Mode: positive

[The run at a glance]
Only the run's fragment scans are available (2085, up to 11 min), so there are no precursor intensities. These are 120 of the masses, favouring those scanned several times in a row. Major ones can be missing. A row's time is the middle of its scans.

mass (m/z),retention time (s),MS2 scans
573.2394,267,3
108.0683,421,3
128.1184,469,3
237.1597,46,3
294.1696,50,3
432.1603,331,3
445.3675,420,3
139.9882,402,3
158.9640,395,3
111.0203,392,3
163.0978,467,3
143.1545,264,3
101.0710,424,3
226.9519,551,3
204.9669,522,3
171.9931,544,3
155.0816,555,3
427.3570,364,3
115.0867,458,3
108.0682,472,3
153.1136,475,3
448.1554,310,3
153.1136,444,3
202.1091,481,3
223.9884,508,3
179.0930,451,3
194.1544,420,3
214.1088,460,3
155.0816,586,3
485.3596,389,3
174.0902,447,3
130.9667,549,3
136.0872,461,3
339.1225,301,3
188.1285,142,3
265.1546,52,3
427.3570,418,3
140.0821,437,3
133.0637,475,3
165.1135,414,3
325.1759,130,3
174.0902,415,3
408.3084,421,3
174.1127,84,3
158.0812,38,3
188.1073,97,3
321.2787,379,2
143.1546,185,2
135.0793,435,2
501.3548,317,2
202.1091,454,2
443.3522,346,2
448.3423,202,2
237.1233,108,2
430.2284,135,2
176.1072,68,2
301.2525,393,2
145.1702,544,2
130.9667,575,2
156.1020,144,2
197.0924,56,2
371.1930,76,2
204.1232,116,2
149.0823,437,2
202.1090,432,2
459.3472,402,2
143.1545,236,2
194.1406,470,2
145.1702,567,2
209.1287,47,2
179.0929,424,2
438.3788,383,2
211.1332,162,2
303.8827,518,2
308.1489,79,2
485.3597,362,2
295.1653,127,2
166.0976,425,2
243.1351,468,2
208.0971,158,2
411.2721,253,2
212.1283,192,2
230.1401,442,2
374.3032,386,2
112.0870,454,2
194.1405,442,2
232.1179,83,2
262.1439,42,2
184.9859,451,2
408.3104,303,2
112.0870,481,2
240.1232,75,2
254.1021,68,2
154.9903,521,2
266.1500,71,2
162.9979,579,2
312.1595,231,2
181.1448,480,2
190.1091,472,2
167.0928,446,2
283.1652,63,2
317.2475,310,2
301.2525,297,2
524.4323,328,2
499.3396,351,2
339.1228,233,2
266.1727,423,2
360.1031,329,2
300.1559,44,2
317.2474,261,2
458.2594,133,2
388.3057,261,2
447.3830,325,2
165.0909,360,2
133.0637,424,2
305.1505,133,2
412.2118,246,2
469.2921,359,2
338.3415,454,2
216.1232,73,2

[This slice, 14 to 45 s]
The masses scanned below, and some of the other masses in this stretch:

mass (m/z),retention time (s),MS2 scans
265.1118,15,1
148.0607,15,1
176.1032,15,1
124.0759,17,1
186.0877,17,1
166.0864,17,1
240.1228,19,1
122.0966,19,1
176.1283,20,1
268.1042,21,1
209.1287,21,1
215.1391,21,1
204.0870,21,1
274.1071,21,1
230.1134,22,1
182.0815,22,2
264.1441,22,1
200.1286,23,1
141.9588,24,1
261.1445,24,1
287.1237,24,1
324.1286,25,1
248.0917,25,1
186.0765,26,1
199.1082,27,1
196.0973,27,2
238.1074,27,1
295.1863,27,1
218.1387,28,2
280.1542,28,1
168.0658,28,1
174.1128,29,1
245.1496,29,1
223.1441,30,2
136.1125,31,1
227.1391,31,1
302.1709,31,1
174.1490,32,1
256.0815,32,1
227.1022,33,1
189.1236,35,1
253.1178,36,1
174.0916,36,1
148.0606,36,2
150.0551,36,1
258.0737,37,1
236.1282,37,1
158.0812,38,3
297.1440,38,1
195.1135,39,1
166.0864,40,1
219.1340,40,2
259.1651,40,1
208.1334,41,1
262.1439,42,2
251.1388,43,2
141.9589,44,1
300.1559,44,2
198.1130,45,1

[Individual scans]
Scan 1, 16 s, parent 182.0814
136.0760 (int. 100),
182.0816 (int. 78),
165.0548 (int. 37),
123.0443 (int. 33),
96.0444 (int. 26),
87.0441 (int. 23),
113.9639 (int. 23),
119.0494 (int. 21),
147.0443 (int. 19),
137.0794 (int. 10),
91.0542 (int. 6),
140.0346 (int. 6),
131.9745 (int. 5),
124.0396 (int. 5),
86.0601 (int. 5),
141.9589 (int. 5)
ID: [M+H]+ of C9H11NO3. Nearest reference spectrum Tyrosine, NC(Cc1ccc(O)cc1)C(=O)O; the fit is partial, so an isomer is as likely.
Fragment ions:
182.0816 precursor
165.0548 C9H9O3+ (loss of NH3)
147.0443 C9H7O2+ (loss of H2O + NH3)
136.0760 C8H10NO+ (loss of CH2O2)
123.0443 C7H7O2+ (loss of C2H5NO)
119.0494 C8H7O+ (loss of CH5NO2)
91.0542 C7H7+ (loss of C2H5NO3)

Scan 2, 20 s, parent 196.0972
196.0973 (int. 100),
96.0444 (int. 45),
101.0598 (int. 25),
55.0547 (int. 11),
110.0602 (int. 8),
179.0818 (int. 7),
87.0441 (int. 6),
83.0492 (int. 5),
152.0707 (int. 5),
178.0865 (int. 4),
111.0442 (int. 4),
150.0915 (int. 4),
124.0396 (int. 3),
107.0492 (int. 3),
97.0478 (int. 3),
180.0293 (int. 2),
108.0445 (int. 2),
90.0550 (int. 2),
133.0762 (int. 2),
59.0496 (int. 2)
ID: Composition C10H14NO3+; not identified further.
Fragment ions:
196.0973 precursor
178.0865 C10H12NO2+ (loss of H2O)
152.0707 C8H10NO2+ (loss of C2H4O)
150.0915 C9H12NO+ (loss of CH2O2)
124.0396 C6H6NO2+ (loss of C4H8O)
111.0442 C6H7O2+ (loss of C4H7NO)
110.0602 C6H8NO+ (loss of C4H6O2)
108.0445 C6H6NO+ (loss of C4H8O2)
107.0492 C7H7O+ (loss of C3H7NO2)
101.0598 C5H9O2+ (loss of C5H5NO)
96.0444 C5H6NO+
90.0550 C3H8NO2+
87.0441 C4H7O2+
83.0492 C5H7O+
59.0496 C3H7O+
55.0547 C4H7+
Possible structures for C10H13NO3 [M+H]+ (probability):
5-(4-oxo-1-pyridinyl)pentanoic acid, O=C(O)CCCCn1ccc(=O)cc1, p=14%
O=C([O-])CCCC[n+]1cccc(O)c1 (in silico), p=3%
not listed, p=83%

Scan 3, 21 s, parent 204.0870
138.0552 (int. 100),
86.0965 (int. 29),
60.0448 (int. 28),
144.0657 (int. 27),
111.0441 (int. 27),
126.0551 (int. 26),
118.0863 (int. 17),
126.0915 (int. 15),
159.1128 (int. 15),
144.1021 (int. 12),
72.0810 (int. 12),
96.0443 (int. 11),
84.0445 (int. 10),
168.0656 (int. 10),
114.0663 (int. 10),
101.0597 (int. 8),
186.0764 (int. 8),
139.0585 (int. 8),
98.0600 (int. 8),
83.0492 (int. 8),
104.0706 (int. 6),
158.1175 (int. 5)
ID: Tentatively N-acetylglucosamine, CC(=O)NC1C(O)OC(CO)C(O)C1O or a related isomer (C8H15NO6, [M+H-H2O]+).
Fragment ions:
186.0764 C8H12NO4+ (loss of H2O)
168.0656 C8H10NO3+ (loss of 2 H2O)
144.0657 C6H10NO3+ (loss of C2H4O2)
138.0552 C7H8NO2+
126.0915 C7H12NO+ (loss of CH2O4)
126.0551 C6H8NO2+ (loss of C2H6O3)
118.0863 C5H12NO2+ (loss of C3H2O3)
111.0441 C6H7O2+ (loss of C2H7NO3)
104.0706 C4H10NO2+
101.0597 C5H9O2+
98.0600 C5H8NO+
96.0443 C5H6NO+
86.0965 C5H12N+
84.0445 C4H6NO+
83.0492 C5H7O+
72.0810 C4H10N+
60.0448 C2H6NO+
Possible structures (probability):
N-acetylglucosamine, CC(=O)NC1C(O)OC(CO)C(O)C1O as [M+H-H2O]+, p=22%
CC(=O)NC1C2COC(O2)C(O)C1O as [M+H]+, p=3%
not listed, p=75%

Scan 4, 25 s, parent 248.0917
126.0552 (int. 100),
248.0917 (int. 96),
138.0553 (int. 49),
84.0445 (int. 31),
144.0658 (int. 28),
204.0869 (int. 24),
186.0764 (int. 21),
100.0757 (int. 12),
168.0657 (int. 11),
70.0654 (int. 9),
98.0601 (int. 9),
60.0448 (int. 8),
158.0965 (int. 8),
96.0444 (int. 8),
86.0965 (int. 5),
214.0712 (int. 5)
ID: Best ion formula, uncertain: C13H14NO4+.
Fragment ions:
248.0917 precursor
168.0657 C8H10NO3+ (loss of C5H4O)
158.0965 C11H12N+ (loss of C2H2O4)
144.0658 C6H10NO3+
138.0553 C7H8NO2+
126.0552 C6H8NO2+
100.0757 C5H10NO+
98.0601 C5H8NO+
96.0444 C5H6NO+
84.0445 C4H6NO+
70.0654 C4H8N+
60.0448 C2H6NO+

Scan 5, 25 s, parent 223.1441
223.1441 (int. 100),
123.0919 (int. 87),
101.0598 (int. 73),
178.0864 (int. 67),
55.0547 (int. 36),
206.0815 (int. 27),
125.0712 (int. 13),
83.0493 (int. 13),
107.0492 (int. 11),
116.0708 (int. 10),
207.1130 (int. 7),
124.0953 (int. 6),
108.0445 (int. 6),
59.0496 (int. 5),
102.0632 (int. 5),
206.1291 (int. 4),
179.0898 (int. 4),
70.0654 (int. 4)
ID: Composition C12H19N2O2+; not identified further.
Fragment ions:
223.1441 precursor
207.1130 C11H15N2O2+ (loss of CH4)
178.0864 C10H12NO2+ (loss of C2H7N)
125.0712 C6H9N2O+ (loss of C6H10O)
123.0919 C7H11N2+
116.0708 C5H10NO2+
108.0445 C6H6NO+
107.0492 C7H7O+
101.0598 C5H9O2+
83.0493 C5H7O+
70.0654 C4H8N+
59.0496 C3H7O+
55.0547 C4H7+

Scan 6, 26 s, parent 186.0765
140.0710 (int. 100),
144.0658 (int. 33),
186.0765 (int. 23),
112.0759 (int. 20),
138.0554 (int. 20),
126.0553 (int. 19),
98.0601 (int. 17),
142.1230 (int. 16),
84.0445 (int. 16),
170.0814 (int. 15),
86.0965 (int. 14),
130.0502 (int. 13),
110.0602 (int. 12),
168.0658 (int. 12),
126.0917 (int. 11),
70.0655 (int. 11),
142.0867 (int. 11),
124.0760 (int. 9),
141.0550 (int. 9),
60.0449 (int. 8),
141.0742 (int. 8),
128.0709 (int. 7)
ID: Appears at about the same time as scan 3, and together they fit one molecule, C8H15NO6, as [M+H-H2O]+ there and [M+H-2H2O]+ here. The ion is then C8H12NO4+.
Fragment ions:
186.0765 precursor
168.0658 C8H10NO3+ (loss of H2O)
144.0658 C6H10NO3+ (loss of C2H2O)
142.0867 C7H12NO2+ (loss of CO2)
141.0550 C7H9O3+ (loss of CH3NO)
140.0710 C7H10NO2+ (loss of CH2O2)
138.0554 C7H8NO2+ (loss of CH4O2)
130.0502 C5H8NO3+ (loss of C3H4O)
128.0709 C6H10NO2+ (loss of C2H2O2)
126.0553 C6H8NO2+ (loss of C2H4O2)
124.0760 C7H10NO+ (loss of CH2O3)
112.0759 C6H10NO+ (loss of C2H2O3)
110.0602 C6H8NO+ (loss of C2H4O3)
98.0601 C5H8NO+ (loss of C3H4O3)
86.0965 C5H12N+ (loss of C3O4)
84.0445 C4H6NO+
70.0655 C4H8N+
60.0449 C2H6NO+

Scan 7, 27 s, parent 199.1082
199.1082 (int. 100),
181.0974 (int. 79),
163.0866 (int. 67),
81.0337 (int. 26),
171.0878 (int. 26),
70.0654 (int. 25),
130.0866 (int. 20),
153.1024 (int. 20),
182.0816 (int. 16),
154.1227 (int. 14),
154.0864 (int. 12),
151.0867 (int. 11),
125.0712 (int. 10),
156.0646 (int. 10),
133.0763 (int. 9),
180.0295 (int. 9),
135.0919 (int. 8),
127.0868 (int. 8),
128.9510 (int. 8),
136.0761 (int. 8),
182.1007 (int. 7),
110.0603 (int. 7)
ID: Comes out with scan 1, and the two masses fit one molecule, C9H11NO3, as [M+H]+ there and [M+NH4]+ here. So this ion is probably C9H15N2O3+.
Fragment ions:
199.1082 precursor
182.0816 C9H12NO3+ (loss of NH3)
181.0974 C9H13N2O2+ (loss of H2O)
163.0866 C9H11N2O+ (loss of 2 H2O)
154.0864 C8H12NO2+ (loss of CH3NO)
153.1024 C8H13N2O+ (loss of CH2O2)
151.0867 C8H11N2O+ (loss of CH4O2)
136.0761 C8H10NO+ (loss of CH5NO2)
135.0919 C8H11N2+ (loss of CH2O2 + H2O)
133.0763 C8H9N2+
130.0866 C6H12NO2+ (loss of C3H3NO)
127.0868 C6H11N2O+ (loss of C3H4O2)
125.0712 C6H9N2O+ (loss of C3H6O2)
110.0603 C6H8NO+ (loss of C3H7NO2)
81.0337 C5H5O+
70.0654 C4H8N+
Possible structures for C9H14N2O3 [M+H]+ (probability):
2-Methyl-3-(2',3',4'-trihydroxybutyl)pyrazine, Cc1nccnc1CC(O)C(O)CO, p=8%
4-(6-methylpyrazin-2-yl)butane-1,2,3-triol, Cc1cncc(CC(O)C(O)CO)n1, p=4%
not listed, p=88%

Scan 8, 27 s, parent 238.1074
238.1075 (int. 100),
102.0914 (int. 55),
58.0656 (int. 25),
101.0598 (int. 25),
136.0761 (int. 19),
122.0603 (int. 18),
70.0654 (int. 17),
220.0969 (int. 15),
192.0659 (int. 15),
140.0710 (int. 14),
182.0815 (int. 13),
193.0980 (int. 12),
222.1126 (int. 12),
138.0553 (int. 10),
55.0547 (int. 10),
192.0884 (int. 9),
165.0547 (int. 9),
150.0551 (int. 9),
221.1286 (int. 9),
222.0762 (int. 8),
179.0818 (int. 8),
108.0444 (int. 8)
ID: C12H16NO4+; most likely C12H15NO4 as [M+H]+. No structure assigned.
Fragment ions:
238.1075 precursor
222.0762 C11H12NO4+ (loss of CH4)
220.0969 C12H14NO3+ (loss of H2O)
192.0659 C10H10NO3+ (loss of C2H6O)
182.0815 C9H12NO3+ (loss of C3H4O)
165.0547 C9H9O3+ (loss of C3H7NO)
150.0551 C8H8NO2+ (loss of C4H8O2)
140.0710 C7H10NO2+ (loss of C5H6O2)
138.0553 C7H8NO2+
136.0761 C8H10NO+
122.0603 C7H8NO+
108.0444 C6H6NO+
102.0914 C5H12NO+
101.0598 C5H9O2+
70.0654 C4H8N+
58.0656 C3H8N+
55.0547 C4H7+
Possible structures for C12H15NO4 [M+H]+ (probability):
3-(4-hydroxyphenyl)-2-(propanoylamino)propanoic acid, CCC(=O)NC(Cc1ccc(O)cc1)C(=O)O, p=16%
not listed, p=84%

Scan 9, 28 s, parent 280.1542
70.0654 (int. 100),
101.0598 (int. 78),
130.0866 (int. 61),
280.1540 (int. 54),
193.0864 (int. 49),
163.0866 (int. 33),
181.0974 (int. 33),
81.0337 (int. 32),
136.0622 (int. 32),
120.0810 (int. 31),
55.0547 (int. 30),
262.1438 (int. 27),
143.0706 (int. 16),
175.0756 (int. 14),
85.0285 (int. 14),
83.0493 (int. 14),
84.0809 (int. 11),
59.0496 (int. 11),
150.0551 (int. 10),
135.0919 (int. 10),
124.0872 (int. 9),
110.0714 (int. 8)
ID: Composition C15H22NO4+; not identified further.
Fragment ions:
280.1540 precursor
262.1438 C15H20NO3+ (loss of H2O)
193.0864 C11H13O3+ (loss of C4H9NO)
175.0756 C11H11O2+
150.0551 C8H8NO2+
143.0706 C7H11O3+
130.0866 C6H12NO2+
120.0810 C8H10N+
101.0598 C5H9O2+
85.0285 C4H5O2+
84.0809 C5H10N+
83.0493 C5H7O+
81.0337 C5H5O+
70.0654 C4H8N+
59.0496 C3H7O+
55.0547 C4H7+

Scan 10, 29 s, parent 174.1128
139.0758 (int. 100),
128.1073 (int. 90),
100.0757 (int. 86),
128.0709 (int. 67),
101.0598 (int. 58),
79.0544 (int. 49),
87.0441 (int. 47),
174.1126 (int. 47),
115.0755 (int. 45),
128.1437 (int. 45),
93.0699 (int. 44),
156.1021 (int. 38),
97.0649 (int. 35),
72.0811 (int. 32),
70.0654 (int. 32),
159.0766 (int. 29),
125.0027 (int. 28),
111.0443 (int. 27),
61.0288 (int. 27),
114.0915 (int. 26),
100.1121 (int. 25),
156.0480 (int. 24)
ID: C8H16NO3+; most likely C8H15NO3 as [M+H]+. No structure assigned.
Fragment ions:
174.1126 precursor
156.1021 C8H14NO2+ (loss of H2O)
139.0758 C8H11O2+ (loss of H2O + NH3)
128.1073 C7H14NO+ (loss of CH2O2)
128.0709 C6H10NO2+ (loss of C2H6O)
115.0755 C6H11O2+ (loss of C2H5NO)
114.0915 C6H12NO+ (loss of C2H4O2)
111.0443 C6H7O2+
101.0598 C5H9O2+ (loss of C3H7NO)
100.1121 C6H14N+ (loss of C2H2O3)
100.0757 C5H10NO+ (loss of C3H6O2)
97.0649 C6H9O+ (loss of C2H7NO2)
93.0699 C7H9+
87.0441 C4H7O2+ (loss of C4H9NO)
79.0544 C6H7+
72.0811 C4H10N+
70.0654 C4H8N+
61.0288 C2H5O2+
Possible structures for C8H15NO3 [M+H]+ (probability):
N-acetyl-l-leucine, CC(=O)NC(CC(C)C)C(=O)O, p=9%
N-acetyl-d-norleucine, CCCCC(NC(C)=O)C(=O)O, p=4%
6-Acetamidohexanoic acid, CC(=O)NCCCCCC(=O)O, p=3%
not listed, p=84%

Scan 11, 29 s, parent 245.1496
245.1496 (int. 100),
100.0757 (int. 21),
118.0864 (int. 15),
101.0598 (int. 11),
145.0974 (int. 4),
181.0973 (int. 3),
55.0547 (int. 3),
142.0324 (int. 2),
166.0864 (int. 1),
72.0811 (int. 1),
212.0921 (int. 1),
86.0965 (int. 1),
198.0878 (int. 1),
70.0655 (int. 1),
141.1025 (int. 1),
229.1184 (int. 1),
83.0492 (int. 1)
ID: Composition C11H21N2O4+; not identified further.
Fragment ions:
245.1496 precursor
229.1184 C10H17N2O4+ (loss of CH4)
181.0973 C9H13N2O2+
166.0864 C9H12NO2+
145.0974 C6H13N2O2+
141.1025 C7H13N2O+
118.0864 C5H12NO2+
101.0598 C5H9O2+
100.0757 C5H10NO+
86.0965 C5H12N+
83.0492 C5H7O+
72.0811 C4H10N+
70.0655 C4H8N+
55.0547 C4H7+

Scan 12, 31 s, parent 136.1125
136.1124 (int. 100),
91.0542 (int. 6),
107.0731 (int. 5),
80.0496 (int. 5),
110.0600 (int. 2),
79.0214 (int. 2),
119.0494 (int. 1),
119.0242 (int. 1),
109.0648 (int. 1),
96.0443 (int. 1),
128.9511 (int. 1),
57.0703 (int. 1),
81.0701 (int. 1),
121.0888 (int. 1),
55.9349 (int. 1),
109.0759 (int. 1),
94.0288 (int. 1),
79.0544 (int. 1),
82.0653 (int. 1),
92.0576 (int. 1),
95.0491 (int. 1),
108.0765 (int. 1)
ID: Composition C9H14N+; not identified further.
Fragment ions:
136.1124 precursor
121.0888 C8H11N+•
107.0731 C7H9N+•
91.0542 C7H7+ (loss of C2H7N)
82.0653 C5H8N+ (loss of C4H6)
81.0701 C6H9+ (loss of C3H5N)
80.0496 C5H6N+ (loss of C4H8)
79.0544 C6H7+ (loss of C3H7N)
57.0703 C4H9+ (loss of C5H5N)

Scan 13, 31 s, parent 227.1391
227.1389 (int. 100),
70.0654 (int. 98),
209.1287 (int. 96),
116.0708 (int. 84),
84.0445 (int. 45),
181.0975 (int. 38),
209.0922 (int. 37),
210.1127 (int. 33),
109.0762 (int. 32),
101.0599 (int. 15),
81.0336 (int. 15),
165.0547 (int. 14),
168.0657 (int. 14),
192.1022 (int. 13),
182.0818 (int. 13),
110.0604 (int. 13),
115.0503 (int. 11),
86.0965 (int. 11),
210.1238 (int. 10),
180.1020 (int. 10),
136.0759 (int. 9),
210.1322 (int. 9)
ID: C11H19N2O3+; most likely C11H18N2O3 as [M+H]+. No structure assigned.
Fragment ions:
227.1389 precursor
210.1127 C11H16NO3+ (loss of NH3)
209.1287 C11H17N2O2+ (loss of H2O)
192.1022 C11H14NO2+ (loss of H2O + NH3)
182.0818 C9H12NO3+ (loss of C2H7N)
181.0975 C9H13N2O2+ (loss of C2H6O)
180.1020 C10H14NO2+ (loss of CH5NO)
168.0657 C8H10NO3+ (loss of C3H9N)
136.0759 C8H10NO+ (loss of C3H9NO2)
116.0708 C5H10NO2+
115.0503 C4H7N2O2+
110.0604 C6H8NO+
109.0762 C6H9N2+
101.0599 C5H9O2+
86.0965 C5H12N+
84.0445 C4H6NO+
81.0336 C5H5O+
70.0654 C4H8N+

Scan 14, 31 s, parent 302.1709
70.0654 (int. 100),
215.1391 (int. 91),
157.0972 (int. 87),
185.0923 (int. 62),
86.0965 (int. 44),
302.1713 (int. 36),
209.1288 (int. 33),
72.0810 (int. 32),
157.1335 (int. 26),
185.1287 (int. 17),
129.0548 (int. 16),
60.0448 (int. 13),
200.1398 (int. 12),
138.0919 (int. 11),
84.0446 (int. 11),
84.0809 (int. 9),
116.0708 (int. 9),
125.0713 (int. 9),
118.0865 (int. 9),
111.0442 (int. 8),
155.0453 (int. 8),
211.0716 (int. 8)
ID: C13H24N3O5+; most likely C13H23N3O5 as [M+H]+. No structure assigned.
Fragment ions:
302.1713 precursor
215.1391 C10H19N2O3+ (loss of C3H5NO2)
209.1288 C11H17N2O2+ (loss of C2H7NO3)
200.1398 C9H18N3O2+
185.1287 C9H17N2O2+
185.0923 C8H13N2O3+
157.1335 C8H17N2O+
157.0972 C7H13N2O2+
155.0453 C6H7N2O3+
138.0919 C8H12NO+
129.0548 C6H9O3+
125.0713 C6H9N2O+
118.0865 C5H12NO2+
116.0708 C5H10NO2+
111.0442 C6H7O2+
86.0965 C5H12N+
84.0809 C5H10N+
84.0446 C4H6NO+
72.0810 C4H10N+
70.0654 C4H8N+
60.0448 C2H6NO+
Possible structures for C13H23N3O5 [M+H]+ (probability):
Ser-Pro-Val, CC(C)C(NC(=O)C1CCCN1C(=O)C(N)CO)C(=O)O, p=9%
Pro-Ser-Val, CC(C)C(NC(=O)C(CO)NC(=O)C1CCCN1)C(=O)O, p=5%
not listed, p=86%

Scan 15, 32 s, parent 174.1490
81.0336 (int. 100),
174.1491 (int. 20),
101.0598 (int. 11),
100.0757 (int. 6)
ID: Composition C9H20NO2+; not identified further.
Fragment ions:
174.1491 precursor
101.0598 C5H9O2+ (loss of C4H11N)
100.0757 C5H10NO+ (loss of C4H10O)
81.0336 C5H5O+

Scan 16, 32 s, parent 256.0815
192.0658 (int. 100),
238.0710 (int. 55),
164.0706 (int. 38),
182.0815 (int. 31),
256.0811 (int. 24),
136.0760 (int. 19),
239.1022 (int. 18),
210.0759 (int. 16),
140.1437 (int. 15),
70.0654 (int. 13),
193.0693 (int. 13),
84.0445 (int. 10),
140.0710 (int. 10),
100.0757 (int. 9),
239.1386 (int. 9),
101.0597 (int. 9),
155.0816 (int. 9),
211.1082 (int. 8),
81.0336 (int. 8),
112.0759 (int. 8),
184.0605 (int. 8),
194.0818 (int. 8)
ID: C11H14NO6+; most likely C11H13NO6 as [M+H]+. No structure assigned. Class: Carboxylic acids and derivatives.
Fragment ions:
256.0811 precursor
238.0710 C11H12NO5+ (loss of H2O)
210.0759 C10H12NO4+ (loss of CH2O2)
194.0818 C10H12NO3+ (loss of CH2O3)
192.0658 C10H10NO3+ (loss of CH2O2 + H2O)
184.0605 C8H10NO4+ (loss of C3H4O2)
182.0815 C9H12NO3+ (loss of C2H2O3)
164.0706 C9H10NO2+ (loss of C2H4O4)
140.0710 C7H10NO2+
136.0760 C8H10NO+
112.0759 C6H10NO+
101.0597 C5H9O2+
100.0757 C5H10NO+
84.0445 C4H6NO+
81.0336 C5H5O+
70.0654 C4H8N+
Possible structures for C11H13NO6 [M+H]+ (probability):
2-(3,4-dimethyl-2,5-dioxopyrrol-1-yl)pentanedioic acid, CC1=C(C)C(=O)N(C(CCC(=O)O)C(=O)O)C1=O, p=11%
not listed, p=89%

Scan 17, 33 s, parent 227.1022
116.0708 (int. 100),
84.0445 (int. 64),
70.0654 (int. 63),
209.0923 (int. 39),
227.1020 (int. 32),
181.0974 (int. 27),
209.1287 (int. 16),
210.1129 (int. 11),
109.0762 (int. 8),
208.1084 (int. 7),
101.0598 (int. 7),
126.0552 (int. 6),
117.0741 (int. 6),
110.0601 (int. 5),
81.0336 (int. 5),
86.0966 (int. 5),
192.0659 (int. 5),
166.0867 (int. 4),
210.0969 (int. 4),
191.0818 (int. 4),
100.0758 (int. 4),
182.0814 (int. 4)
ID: C10H15N2O4+; most likely C10H14N2O4 as [M+H]+. No structure assigned. Class: Carboxylic acids and derivatives.
Fragment ions:
227.1020 precursor
209.0923 C10H13N2O3+ (loss of H2O)
192.0659 C10H10NO3+ (loss of H2O + NH3)
191.0818 C10H11N2O2+ (loss of 2 H2O)
182.0814 C9H12NO3+ (loss of CH3NO)
181.0974 C9H13N2O2+ (loss of CH2O2)
166.0867 C9H12NO2+ (loss of CH3NO2)
126.0552 C6H8NO2+
116.0708 C5H10NO2+
110.0601 C6H8NO+
109.0762 C6H9N2+
101.0598 C5H9O2+
100.0758 C5H10NO+
86.0966 C5H12N+
84.0445 C4H6NO+
81.0336 C5H5O+
70.0654 C4H8N+

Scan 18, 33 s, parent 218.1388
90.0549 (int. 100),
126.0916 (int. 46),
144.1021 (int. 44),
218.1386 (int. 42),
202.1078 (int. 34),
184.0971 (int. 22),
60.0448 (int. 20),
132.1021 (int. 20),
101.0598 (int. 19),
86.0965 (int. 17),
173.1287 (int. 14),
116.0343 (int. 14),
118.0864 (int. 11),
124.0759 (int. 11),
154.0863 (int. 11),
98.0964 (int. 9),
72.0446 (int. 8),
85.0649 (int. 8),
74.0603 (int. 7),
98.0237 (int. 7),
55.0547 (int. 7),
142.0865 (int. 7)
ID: Composition C10H20NO4+; not identified further. Class: Carboxylic acids and derivatives.
Fragment ions:
218.1386 precursor
202.1078 C9H16NO4+ (loss of CH4)
184.0971 C9H14NO3+
154.0863 C8H12NO2+
144.1021 C7H14NO2+ (loss of C3H6O2)
142.0865 C7H12NO2+ (loss of C3H8O2)
132.1021 C6H14NO2+ (loss of C4H6O2)
126.0916 C7H12NO+ (loss of C3H8O3)
124.0759 C7H10NO+
118.0864 C5H12NO2+
116.0343 C4H6NO3+
101.0598 C5H9O2+
98.0964 C6H12N+
98.0237 C4H4NO2+
90.0549 C3H8NO2+
86.0965 C5H12N+
85.0649 C5H9O+
74.0603 C3H8NO+
72.0446 C3H6NO+
60.0448 C2H6NO+
55.0547 C4H7+

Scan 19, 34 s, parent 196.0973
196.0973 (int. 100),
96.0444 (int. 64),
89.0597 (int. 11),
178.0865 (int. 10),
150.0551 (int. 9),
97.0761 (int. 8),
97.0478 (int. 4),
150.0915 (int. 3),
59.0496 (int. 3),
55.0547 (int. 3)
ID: Composition C10H14NO3+; not identified further.
Fragment ions:
196.0973 precursor
178.0865 C10H12NO2+ (loss of H2O)
150.0915 C9H12NO+ (loss of CH2O2)
150.0551 C8H8NO2+ (loss of C2H6O)
96.0444 C5H6NO+
89.0597 C4H9O2+
59.0496 C3H7O+
55.0547 C4H7+

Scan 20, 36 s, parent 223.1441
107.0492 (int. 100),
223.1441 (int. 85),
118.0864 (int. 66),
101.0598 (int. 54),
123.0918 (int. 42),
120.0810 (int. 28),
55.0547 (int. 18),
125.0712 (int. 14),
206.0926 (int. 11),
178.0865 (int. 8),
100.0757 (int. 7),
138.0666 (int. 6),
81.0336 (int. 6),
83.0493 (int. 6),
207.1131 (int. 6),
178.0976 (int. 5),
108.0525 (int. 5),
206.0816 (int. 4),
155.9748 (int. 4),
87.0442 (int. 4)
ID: Best ion formula, uncertain: C12H19N2O2+.
Fragment ions:
223.1441 precursor
207.1131 C11H15N2O2+ (loss of CH4)
178.0865 C10H12NO2+ (loss of C2H7N)
125.0712 C6H9N2O+ (loss of C6H10O)
123.0918 C7H11N2+
120.0810 C8H10N+
118.0864 C5H12NO2+
107.0492 C7H7O+
101.0598 C5H9O2+
100.0757 C5H10NO+
87.0442 C4H7O2+
83.0493 C5H7O+
81.0336 C5H5O+
55.0547 C4H7+

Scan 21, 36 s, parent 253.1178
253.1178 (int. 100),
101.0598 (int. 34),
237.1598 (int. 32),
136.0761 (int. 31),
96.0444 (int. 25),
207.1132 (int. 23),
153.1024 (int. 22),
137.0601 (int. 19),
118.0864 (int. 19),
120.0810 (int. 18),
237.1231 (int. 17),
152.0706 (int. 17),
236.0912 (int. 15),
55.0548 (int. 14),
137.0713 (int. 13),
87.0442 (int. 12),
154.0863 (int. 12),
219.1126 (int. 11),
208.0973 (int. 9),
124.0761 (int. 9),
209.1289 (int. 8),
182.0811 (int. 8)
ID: Best ion formula, uncertain: C12H17N2O4+. A better scan would help confirm this.
Fragment ions:
253.1178 precursor
236.0912 C12H14NO4+ (loss of NH3)
209.1289 C11H17N2O2+ (loss of CO2)
208.0973 C11H14NO3+ (loss of CH3NO)
207.1132 C11H15N2O2+ (loss of CH2O2)
182.0811 C9H12NO3+ (loss of C3H5NO)
154.0863 C8H12NO2+ (loss of C4H5NO2)
153.1024 C8H13N2O+
152.0706 C8H10NO2+
137.0713 C7H9N2O+
137.0601 C8H9O2+
136.0761 C8H10NO+
124.0761 C7H10NO+
120.0810 C8H10N+
118.0864 C5H12NO2+
101.0598 C5H9O2+
96.0444 C5H6NO+
87.0442 C4H7O2+
55.0548 C4H7+

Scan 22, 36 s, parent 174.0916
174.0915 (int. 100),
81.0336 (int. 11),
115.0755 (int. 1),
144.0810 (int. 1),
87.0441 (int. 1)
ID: Composition C11H12NO+; not identified further.
Fragment ions:
174.0915 precursor
144.0810 C10H10N+ (loss of CH2O)
81.0336 C5H5O+ (loss of C6H7N)

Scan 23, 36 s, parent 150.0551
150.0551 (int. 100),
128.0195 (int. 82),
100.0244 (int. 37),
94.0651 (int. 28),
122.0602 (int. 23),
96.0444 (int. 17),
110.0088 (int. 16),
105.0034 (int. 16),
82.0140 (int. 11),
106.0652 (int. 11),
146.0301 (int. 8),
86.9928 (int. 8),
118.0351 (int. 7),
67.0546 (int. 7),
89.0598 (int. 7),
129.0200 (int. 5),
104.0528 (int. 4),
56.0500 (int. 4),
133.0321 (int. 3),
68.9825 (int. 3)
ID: Best ion formula, uncertain: C8H8NO2+.

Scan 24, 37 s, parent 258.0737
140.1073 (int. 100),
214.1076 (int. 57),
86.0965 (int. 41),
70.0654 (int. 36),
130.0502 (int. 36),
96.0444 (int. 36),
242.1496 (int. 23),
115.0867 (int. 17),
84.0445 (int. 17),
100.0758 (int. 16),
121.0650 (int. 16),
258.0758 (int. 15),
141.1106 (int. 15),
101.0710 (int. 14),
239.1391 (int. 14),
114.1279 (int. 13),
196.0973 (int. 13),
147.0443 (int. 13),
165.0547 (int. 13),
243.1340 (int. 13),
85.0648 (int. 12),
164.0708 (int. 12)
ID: Composition C12H13NNaO4+; not identified further. This ion alone may not settle the call.

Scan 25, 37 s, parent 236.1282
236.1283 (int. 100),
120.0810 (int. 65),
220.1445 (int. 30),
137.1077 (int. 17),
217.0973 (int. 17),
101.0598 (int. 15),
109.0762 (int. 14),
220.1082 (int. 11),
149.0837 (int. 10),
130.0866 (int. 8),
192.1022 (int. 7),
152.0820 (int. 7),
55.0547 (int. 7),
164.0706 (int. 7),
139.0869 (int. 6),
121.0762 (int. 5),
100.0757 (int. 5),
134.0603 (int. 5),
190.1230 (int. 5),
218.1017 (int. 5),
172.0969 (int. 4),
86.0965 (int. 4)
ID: C13H18NO3+; most likely C13H17NO3 as [M+H]+. No structure assigned.
Fragment ions:
236.1283 precursor
192.1022 C11H14NO2+ (loss of C2H4O)
190.1230 C12H16NO+ (loss of CH2O2)
172.0969 C8H14NO3+ (loss of C5H4)
164.0706 C9H10NO2+ (loss of C4H8O)
149.0837 C9H11NO+•
134.0603 C8H8NO+
130.0866 C6H12NO2+
120.0810 C8H10N+
101.0598 C5H9O2+
100.0757 C5H10NO+
86.0965 C5H12N+
55.0547 C4H7+

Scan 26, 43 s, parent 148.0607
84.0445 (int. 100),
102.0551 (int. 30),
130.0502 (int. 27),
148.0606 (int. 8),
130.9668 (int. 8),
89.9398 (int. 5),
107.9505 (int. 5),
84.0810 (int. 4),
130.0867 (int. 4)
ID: Tentative: glutamic acid (C5H9NO4, [M+H]+), NC(CCC(=O)O)C(=O)O, or a close isomer. (Organic acids and derivatives / Carboxylic acids and derivatives).
Fragment ions:
148.0606 precursor
130.0502 C5H8NO3+ (loss of H2O)
102.0551 C4H8NO2+ (loss of CH2O2)
84.0445 C4H6NO+ (loss of CH2O2 + H2O)

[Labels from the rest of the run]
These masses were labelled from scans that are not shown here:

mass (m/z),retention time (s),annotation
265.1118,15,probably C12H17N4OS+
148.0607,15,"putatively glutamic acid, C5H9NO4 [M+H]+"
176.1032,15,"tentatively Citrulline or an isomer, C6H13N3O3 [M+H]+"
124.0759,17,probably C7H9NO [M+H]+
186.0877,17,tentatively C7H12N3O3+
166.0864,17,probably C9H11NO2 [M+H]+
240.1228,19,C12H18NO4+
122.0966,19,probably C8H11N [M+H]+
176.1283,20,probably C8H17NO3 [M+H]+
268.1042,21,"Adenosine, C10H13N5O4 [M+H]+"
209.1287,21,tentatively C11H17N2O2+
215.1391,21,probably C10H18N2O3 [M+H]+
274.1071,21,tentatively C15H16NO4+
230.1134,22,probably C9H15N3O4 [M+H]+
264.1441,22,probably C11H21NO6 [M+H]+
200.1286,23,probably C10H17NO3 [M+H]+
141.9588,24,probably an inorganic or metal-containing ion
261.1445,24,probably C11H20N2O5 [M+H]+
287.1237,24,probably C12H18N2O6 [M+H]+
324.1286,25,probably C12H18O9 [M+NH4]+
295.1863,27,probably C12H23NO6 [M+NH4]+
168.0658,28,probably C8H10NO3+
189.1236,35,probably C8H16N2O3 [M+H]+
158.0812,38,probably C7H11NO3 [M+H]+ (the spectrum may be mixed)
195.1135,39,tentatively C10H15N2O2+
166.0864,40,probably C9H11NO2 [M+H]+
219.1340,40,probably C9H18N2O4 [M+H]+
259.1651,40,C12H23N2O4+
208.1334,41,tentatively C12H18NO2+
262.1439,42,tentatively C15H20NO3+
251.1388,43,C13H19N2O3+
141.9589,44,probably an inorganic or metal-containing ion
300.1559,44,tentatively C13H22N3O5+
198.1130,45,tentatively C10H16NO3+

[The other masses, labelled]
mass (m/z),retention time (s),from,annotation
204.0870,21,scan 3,"tentatively N-acetylglucosamine or an isomer, C8H15NO6 [M+H-H2O]+"
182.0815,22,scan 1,"tentatively Tyrosine or an isomer, C9H11NO3 [M+H]+"
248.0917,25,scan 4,tentatively C13H14NO4+
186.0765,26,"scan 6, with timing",probably [M+H-2H2O]+ of the molecule that gives 204.0870 (tentatively N-acetylglucosamine or an isomer)
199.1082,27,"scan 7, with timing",probably [M+NH4]+ of the molecule that gives 182.0815 (tentatively Tyrosine or an isomer)
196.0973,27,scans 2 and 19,C10H14NO3+
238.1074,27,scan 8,probably C12H15NO4 [M+H]+
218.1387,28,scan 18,C10H20NO4+
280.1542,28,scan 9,C15H22NO4+
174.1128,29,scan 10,probably C8H15NO3 [M+H]+
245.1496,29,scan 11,C11H21N2O4+
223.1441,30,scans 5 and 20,C12H19N2O2+
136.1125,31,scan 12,C9H14N+
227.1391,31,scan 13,probably C11H18N2O3 [M+H]+
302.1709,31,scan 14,probably C13H23N3O5 [M+H]+
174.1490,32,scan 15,C9H20NO2+
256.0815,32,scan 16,probably C11H13NO6 [M+H]+
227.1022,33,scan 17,probably C10H14N2O4 [M+H]+
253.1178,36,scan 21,tentatively C12H17N2O4+
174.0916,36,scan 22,C11H12NO+
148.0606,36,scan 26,"tentatively glutamic acid or an isomer, C5H9NO4 [M+H]+"
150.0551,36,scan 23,tentatively C8H8NO2+
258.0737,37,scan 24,probably C12H13NNaO4+
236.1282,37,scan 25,probably C13H17NO3 [M+H]+
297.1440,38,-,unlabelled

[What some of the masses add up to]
- At 21 s, 2 masses probably come from one molecule, tentatively N-acetylglucosamine or an isomer (C8H15NO6): 204.0870 [M+H-H2O]+ and 186.0765 [M+H-2H2O]+.
- At 22 s, 2 masses probably come from one molecule, tentatively Tyrosine or an isomer (C9H11NO3): 182.0815 [M+H]+ and 199.1082 [M+NH4]+.